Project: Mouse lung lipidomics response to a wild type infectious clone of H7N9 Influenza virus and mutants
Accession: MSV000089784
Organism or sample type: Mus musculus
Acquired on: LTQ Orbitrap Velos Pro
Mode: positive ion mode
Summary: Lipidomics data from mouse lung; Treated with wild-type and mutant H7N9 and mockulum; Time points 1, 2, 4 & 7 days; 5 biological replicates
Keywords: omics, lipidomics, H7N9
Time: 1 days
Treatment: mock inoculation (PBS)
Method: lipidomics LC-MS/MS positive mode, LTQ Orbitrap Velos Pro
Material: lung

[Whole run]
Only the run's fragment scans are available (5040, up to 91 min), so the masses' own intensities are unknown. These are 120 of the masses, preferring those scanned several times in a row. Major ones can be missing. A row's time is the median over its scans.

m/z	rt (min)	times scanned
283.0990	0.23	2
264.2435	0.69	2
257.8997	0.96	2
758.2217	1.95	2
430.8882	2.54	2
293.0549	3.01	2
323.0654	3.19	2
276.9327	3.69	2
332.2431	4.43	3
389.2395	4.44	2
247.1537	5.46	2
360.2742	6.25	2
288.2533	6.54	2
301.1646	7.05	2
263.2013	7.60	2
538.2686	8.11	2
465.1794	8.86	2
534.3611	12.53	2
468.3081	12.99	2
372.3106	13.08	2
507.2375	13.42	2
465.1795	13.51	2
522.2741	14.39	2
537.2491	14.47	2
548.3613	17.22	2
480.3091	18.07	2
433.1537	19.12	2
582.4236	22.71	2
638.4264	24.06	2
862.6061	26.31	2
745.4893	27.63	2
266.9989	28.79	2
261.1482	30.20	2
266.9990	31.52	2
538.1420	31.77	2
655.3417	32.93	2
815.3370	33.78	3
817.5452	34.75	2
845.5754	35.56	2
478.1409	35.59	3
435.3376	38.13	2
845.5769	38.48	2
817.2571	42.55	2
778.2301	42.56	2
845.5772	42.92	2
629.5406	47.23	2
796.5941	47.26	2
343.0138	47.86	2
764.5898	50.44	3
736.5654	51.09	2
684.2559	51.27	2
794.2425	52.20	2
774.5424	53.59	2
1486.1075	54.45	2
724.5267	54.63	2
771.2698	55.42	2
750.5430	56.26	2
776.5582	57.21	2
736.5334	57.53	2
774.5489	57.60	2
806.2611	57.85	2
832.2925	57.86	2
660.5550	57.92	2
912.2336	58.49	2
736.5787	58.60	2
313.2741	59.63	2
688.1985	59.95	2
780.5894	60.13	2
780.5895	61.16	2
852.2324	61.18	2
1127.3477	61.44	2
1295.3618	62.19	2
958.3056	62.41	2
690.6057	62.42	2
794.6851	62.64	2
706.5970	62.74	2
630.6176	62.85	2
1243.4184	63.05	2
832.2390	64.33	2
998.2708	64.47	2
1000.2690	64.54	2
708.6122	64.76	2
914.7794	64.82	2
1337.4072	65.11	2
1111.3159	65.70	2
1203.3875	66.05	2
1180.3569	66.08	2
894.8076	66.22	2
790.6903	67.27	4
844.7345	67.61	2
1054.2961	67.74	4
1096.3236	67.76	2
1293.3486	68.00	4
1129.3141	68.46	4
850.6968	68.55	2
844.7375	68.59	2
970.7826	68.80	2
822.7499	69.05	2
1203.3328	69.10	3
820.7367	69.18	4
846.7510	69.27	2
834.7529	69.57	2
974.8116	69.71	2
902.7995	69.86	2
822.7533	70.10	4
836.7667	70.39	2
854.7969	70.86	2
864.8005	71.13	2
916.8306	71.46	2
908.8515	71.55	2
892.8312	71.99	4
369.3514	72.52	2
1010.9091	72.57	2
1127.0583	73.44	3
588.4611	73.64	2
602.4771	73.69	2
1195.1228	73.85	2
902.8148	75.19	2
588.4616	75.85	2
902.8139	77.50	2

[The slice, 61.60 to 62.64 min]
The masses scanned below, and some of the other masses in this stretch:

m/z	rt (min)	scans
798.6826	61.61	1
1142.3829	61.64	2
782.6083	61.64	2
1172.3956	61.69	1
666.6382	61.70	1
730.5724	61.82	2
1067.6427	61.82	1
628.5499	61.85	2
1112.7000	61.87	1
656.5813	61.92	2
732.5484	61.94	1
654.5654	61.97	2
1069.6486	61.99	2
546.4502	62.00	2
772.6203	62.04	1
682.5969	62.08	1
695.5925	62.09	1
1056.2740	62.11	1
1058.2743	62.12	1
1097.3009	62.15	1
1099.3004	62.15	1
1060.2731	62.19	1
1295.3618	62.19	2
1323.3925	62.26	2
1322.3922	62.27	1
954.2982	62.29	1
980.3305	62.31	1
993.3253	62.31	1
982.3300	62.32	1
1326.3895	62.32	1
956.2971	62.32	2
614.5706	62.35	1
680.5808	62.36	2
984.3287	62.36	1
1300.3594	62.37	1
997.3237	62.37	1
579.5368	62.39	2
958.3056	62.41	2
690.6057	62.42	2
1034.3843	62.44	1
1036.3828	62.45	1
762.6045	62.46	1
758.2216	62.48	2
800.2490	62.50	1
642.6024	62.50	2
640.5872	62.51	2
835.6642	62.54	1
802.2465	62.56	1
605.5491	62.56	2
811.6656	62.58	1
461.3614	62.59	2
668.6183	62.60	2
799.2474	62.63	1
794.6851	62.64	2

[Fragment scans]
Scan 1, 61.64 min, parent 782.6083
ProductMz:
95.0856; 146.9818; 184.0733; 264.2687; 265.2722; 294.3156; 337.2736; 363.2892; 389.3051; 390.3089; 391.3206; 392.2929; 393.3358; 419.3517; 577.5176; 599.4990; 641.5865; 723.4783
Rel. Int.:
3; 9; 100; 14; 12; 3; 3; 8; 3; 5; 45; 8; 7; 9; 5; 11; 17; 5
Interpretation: Ion formula probably C45H85NO7P+. A better scan would help confirm this.
Annotated peaks: 184.0733 C5H15NO4P+ | 264.2687 C18H34N+ | 363.2892 C23H39O3+ | 391.3206 C25H43O3+ | 392.2929 C20H43NO4P+ | 393.3358 C25H45O3+ | 419.3517 C27H47O3+ | 577.5176 C37H69O4+ | 641.5865 C43H77O3+

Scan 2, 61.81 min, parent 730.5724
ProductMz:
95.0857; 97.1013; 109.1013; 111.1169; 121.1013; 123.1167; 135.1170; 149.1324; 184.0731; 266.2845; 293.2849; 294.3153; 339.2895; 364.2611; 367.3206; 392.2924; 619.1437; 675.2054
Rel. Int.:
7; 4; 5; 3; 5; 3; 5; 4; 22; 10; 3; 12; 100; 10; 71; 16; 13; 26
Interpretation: The ion is C41H81NO7P+.
Annotated peaks: 95.0857 C7H11+ | 97.1013 C7H13+ | 109.1013 C8H13+ | 121.1013 C9H13+ | 135.1170 C10H15+ | 184.0731 C5H15NO4P+ | 266.2845 C18H36N+ | 294.3153 C20H40N+ | 339.2895 C21H39O3+ | 364.2611 C18H39NO4P+ | 367.3206 C23H43O3+ | 392.2924 C20H43NO4P+

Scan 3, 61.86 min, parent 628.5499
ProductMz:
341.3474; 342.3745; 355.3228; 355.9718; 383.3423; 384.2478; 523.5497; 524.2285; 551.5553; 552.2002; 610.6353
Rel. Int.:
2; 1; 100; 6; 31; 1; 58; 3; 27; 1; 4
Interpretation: The ion is C37H74NO6+. A better scan would help confirm this.

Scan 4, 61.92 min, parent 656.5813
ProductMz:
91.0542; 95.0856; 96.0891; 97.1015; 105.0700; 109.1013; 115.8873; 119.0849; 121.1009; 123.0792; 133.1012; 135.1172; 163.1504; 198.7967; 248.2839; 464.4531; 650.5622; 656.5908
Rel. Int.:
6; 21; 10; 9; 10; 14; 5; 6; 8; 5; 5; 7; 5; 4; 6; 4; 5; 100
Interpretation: Low-mass fragments fit 135.1172 C10H15+, 133.1012 C10H13+, 121.1009 C9H13+, 119.0849 C9H11+, 109.1013 C8H13+, 105.0700 C8H9+, 97.1015 C7H13+, 95.0856 C7H11+, 91.0542 C7H7+. No formula scored well. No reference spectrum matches.

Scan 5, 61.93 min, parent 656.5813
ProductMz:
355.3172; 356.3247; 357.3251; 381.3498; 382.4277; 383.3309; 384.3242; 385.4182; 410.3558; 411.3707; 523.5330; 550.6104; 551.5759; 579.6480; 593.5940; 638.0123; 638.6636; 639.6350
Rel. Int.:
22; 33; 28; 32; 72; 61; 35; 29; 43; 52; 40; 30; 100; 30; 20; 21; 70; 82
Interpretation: Ion formula probably C39H78NO6+.

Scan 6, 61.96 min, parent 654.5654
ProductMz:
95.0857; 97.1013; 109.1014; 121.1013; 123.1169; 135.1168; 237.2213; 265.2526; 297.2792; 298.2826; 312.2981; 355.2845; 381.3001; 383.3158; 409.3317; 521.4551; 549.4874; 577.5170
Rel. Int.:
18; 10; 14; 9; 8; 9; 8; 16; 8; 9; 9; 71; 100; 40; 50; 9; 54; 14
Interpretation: [M+NH4]+ of TG 36:1, C39H72O6 (rule-based lipid annotation). Only the total of carbons and double bonds is known.
Annotated peaks: 95.0857 C7H11+ | 97.1013 C7H13+ | 109.1014 C8H13+ | 121.1013 C9H13+ | 123.1169 C9H15+ | 135.1168 C10H15+ | 237.2213 C16H29O+ | 265.2526 C18H33O+ | 297.2792 C19H37O2+ | 355.2845 C21H39O4+ | 381.3001 C23H41O4+ | 383.3158 C23H43O4+ | 409.3317 C25H45O4+ | 521.4551 C33H61O4+ | 549.4874 C35H65O4+ | 577.5170 C37H69O4+ (C2H7NO2 lost)

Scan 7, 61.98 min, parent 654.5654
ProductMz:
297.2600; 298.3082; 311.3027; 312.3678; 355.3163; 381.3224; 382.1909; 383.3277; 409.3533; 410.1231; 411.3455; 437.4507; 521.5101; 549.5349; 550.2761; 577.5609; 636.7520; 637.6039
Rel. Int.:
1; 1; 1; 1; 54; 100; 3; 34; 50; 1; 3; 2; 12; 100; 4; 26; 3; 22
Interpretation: The ion is C39H76NO6+. A better scan would help confirm this.

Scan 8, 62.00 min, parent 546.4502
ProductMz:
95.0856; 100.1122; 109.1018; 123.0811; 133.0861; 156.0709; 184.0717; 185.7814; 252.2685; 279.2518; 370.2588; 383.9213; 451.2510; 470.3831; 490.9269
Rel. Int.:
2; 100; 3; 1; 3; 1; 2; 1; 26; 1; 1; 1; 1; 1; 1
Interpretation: Ion formula probably C34H60NO4+.
Annotated peaks: 100.1122 C6H14N+ | 252.2685 C17H34N+

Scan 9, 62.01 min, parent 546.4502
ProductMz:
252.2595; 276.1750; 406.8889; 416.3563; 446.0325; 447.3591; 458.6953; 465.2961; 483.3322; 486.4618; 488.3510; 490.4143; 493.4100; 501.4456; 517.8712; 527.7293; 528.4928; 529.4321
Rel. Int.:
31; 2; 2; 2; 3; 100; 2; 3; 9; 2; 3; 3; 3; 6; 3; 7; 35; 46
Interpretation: Ion formula probably C34H60NO4+.

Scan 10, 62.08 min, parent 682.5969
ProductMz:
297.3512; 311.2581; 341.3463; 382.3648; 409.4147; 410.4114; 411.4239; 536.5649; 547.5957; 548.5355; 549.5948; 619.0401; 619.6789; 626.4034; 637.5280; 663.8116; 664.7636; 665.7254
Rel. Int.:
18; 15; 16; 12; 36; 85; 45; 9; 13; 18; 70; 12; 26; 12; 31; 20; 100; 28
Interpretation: Ion formula probably C41H80NO6+.

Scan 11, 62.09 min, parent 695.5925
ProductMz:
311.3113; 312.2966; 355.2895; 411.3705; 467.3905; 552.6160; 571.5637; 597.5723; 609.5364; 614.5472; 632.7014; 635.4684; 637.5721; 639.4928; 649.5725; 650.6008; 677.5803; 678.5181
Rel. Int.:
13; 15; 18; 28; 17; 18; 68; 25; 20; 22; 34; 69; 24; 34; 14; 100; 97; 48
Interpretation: Ion formula probably C41H79N2O6+. Another ion of the same compound would help confirm this.

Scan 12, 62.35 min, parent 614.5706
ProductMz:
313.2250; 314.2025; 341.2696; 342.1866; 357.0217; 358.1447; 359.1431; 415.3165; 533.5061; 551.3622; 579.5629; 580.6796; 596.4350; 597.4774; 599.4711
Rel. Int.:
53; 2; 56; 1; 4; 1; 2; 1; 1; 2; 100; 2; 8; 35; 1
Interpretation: The ion is C37H76NO5+. A better scan would help confirm this.

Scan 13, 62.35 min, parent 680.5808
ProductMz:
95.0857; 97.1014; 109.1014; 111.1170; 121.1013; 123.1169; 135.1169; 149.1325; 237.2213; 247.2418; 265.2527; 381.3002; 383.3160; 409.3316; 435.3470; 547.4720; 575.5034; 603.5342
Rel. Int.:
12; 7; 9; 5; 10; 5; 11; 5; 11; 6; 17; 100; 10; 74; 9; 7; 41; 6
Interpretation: Level 3: TG 38:2 | C41H74O6 | [M+NH4]+.
Annotated peaks: 95.0857 C7H11+ | 97.1014 C7H13+ | 109.1014 C8H13+ | 111.1170 C8H15+ | 121.1013 C9H13+ | 123.1169 C9H15+ | 135.1169 C10H15+ | 149.1325 C11H17+ | 237.2213 C16H29O+ | 247.2418 C18H31+ | 265.2527 C18H33O+ | 381.3002 C23H41O4+ | 383.3160 C23H43O4+ | 409.3316 C25H45O4+ | 435.3470 C27H47O4+ | 547.4720 C35H63O4+ | 575.5034 C37H67O4+ | 603.5342 C39H71O4+ (C2H7NO2 lost)

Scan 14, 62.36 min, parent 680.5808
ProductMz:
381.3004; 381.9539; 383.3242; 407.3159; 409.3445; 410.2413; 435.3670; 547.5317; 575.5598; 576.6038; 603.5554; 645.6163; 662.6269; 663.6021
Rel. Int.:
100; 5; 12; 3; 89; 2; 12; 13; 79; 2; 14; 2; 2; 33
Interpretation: Ion formula probably C41H78NO6+.

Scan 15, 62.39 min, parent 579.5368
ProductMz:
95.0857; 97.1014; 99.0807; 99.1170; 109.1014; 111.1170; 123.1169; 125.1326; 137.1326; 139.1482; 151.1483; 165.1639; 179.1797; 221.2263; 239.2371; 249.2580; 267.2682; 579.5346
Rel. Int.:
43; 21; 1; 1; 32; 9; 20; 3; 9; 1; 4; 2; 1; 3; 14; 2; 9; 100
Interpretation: Ion formula probably C37H71O4+.
Annotated peaks: 95.0857 C7H11+ | 97.1014 C7H13+ | 109.1014 C8H13+ | 111.1170 C8H15+ | 123.1169 C9H15+ | 125.1326 C9H17+ | 137.1326 C10H17+ | 151.1483 C11H19+ | 165.1639 C12H21+ | 221.2263 C16H29+ | 239.2371 C16H31O+ | 249.2580 C18H33+ | 267.2682 C18H35O+ | 579.5346 precursor

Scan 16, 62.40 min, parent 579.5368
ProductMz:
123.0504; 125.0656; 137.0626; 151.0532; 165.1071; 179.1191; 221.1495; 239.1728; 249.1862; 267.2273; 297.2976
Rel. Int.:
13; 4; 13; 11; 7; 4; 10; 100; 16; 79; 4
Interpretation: The ion is C37H71O4+. A better scan would help confirm this.

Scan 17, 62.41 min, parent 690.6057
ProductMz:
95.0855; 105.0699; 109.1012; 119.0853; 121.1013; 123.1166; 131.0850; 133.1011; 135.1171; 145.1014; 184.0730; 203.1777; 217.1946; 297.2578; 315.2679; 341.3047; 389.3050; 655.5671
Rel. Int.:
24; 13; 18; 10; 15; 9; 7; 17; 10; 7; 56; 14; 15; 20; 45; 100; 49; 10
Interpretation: [M+NH4]+ of DG 18:0_22:4, C43H76O5 (rule-based lipid annotation).
Annotated peaks: 95.0855 C7H11+ | 105.0699 C8H9+ | 109.1012 C8H13+ | 119.0853 C9H11+ | 121.1013 C9H13+ | 123.1166 C9H15+ | 131.0850 C10H11+ | 133.1011 C10H13+ | 135.1171 C10H15+ | 145.1014 C11H13+ | 217.1946 C16H25+ | 297.2578 C22H33+ | 315.2679 C22H35O+ | 341.3047 C21H41O3+ | 389.3050 C25H41O3+ | 655.5671 C43H75O4+ (H2O + NH3 lost)

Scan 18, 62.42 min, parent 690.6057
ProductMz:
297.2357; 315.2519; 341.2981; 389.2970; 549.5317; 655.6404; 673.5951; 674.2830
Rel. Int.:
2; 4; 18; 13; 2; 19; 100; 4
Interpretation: The ion is C43H80NO5+. A better scan would help confirm this.

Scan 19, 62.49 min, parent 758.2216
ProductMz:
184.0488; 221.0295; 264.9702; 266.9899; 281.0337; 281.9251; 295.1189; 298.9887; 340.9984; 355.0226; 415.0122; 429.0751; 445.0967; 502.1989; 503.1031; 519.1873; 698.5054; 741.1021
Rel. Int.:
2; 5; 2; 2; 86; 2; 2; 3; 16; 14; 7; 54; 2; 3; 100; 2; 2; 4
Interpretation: Likely siloxane background ion. A better scan would help confirm this.

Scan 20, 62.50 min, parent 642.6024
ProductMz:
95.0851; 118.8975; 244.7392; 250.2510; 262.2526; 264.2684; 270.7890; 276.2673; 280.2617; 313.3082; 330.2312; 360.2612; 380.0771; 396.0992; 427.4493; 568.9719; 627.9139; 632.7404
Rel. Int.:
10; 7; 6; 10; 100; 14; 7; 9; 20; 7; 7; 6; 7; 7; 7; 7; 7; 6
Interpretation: Ion formula probably C39H80NO5+. A better scan would help confirm this.
Annotated peaks: 95.0851 C7H11+ | 262.2526 C18H32N+ | 264.2684 C18H34N+ | 427.4493 C28H59O2+

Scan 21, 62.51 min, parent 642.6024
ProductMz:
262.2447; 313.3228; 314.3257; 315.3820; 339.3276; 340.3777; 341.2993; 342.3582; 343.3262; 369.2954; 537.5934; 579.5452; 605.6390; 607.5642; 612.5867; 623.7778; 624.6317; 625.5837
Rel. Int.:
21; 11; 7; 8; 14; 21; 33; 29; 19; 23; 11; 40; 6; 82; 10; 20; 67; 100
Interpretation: The ion is C39H80NO5+.

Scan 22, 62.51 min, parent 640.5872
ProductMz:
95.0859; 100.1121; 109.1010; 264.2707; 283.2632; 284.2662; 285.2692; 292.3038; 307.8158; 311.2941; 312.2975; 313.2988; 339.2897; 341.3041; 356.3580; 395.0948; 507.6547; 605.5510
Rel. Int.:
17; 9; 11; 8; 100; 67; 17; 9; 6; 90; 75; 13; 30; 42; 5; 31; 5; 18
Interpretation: The fragments point to diacylglycerol: DG 18:0_18:1, C39H74O5, [M+NH4]+.
Annotated peaks: 95.0859 C7H11+ | 100.1121 C6H14N+ | 109.1010 C8H13+ | 283.2632 C18H35O2+ | 311.2941 C20H39O2+ | 339.2897 C21H39O3+ | 341.3041 C21H41O3+ | 605.5510 C39H73O4+ (H2O + NH3 lost)

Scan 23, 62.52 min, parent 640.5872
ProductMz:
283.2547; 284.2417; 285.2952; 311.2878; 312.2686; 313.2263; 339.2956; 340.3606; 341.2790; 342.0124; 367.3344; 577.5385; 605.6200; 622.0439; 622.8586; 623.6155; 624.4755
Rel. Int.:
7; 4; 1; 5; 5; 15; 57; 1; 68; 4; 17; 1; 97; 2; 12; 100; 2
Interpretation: Ion formula probably C39H78NO5+. Some main peaks are unassigned, so the spectrum may be mixed.

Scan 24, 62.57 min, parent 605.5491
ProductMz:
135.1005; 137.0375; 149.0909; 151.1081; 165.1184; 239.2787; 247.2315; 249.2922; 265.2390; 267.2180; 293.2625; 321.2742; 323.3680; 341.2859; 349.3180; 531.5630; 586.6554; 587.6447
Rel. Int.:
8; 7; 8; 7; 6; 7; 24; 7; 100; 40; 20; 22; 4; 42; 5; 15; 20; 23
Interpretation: The ion is C39H73O4+. A better scan would help confirm this.

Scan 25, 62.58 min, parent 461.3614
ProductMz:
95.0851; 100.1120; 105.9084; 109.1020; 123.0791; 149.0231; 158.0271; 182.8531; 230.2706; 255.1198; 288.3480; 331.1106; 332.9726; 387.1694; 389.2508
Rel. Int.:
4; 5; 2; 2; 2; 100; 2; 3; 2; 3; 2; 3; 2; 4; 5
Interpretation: Likely formula C29H48O4 ([M+H]+, ion C29H49O4+). Likely class: Benzene and substituted derivatives.
Structure candidates for C29H48O4 [M+H]+, most likely first: 16% 1-O-decyl 2-O-undecyl benzene-1,2-dicarboxylate, CCCCCCCCCCCOC(=O)c1ccccc1C(=O)OCCCCCCCCCC | 10% 2-henicosoxycarbonylbenzoic acid, CCCCCCCCCCCCCCCCCCCCCOC(=O)c1ccccc1C(=O)O | 3% 2-O-heptan-2-yl 1-O-tetradecyl benzene-1,2-dicarboxylate, CCCCCCCCCCCCCCOC(=O)c1ccccc1C(=O)OC(C)CCCCC | 71% none of these
Annotated peaks: 149.0231 C8H5O3+

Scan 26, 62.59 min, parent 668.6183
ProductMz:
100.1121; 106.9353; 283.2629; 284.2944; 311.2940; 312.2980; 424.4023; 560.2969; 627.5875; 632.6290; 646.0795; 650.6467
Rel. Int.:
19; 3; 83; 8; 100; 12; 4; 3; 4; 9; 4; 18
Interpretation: Ion formula probably C41H82NO5+.
Annotated peaks: 283.2629 C18H35O2+ | 284.2944 C18H38NO+ | 311.2940 C20H39O2+

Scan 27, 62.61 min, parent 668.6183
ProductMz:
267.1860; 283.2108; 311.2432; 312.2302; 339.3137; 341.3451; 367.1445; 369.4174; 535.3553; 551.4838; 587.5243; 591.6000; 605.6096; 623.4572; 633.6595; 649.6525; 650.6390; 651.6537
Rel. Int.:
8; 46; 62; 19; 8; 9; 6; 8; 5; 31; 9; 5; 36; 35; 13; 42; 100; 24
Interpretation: Ion formula probably C41H82NO5+.

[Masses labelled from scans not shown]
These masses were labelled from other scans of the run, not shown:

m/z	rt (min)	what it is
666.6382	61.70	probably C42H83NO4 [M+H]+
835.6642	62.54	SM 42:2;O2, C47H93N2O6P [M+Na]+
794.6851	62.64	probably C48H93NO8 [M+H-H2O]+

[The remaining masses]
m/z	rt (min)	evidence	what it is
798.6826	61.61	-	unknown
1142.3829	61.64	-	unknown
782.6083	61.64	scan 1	tentatively C45H85NO7P+
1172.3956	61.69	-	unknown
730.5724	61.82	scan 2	C41H81NO7P+
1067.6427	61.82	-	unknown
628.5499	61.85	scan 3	probably C37H74NO6+
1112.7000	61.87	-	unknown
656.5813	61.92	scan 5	tentatively C39H78NO6+
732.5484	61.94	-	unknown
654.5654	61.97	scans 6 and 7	TG 36:1, C39H72O6 [M+NH4]+
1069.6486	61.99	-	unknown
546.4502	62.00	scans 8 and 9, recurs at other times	tentatively C34H60NO4+ (perhaps background, or a peak's tail)
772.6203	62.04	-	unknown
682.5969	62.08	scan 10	tentatively C41H80NO6+
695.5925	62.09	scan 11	tentatively C41H79N2O6+
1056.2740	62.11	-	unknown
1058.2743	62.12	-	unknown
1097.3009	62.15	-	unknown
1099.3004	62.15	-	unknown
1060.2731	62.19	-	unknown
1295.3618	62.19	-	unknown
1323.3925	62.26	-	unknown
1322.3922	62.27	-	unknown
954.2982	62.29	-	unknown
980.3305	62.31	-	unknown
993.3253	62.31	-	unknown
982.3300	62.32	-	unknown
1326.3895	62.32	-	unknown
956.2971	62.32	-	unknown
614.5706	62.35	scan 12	probably C37H76NO5+
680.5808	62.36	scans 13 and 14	TG 38:2, C41H74O6 [M+NH4]+
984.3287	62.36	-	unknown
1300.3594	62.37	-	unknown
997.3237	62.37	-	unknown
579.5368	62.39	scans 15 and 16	tentatively C37H71O4+
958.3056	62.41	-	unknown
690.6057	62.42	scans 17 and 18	DG 18:0_22:4, C43H76O5 [M+NH4]+
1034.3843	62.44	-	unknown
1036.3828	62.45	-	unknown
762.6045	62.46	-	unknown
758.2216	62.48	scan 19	probably a siloxane background ion
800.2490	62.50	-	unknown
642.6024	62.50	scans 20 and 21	tentatively C39H80NO5+
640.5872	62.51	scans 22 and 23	DG 18:0_18:1, C39H74O5 [M+NH4]+
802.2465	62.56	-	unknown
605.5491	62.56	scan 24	probably C39H73O4+
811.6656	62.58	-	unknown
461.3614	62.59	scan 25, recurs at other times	probably C29H48O4 [M+H]+ (perhaps background, or a peak's tail)
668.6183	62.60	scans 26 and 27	tentatively C41H82NO5+
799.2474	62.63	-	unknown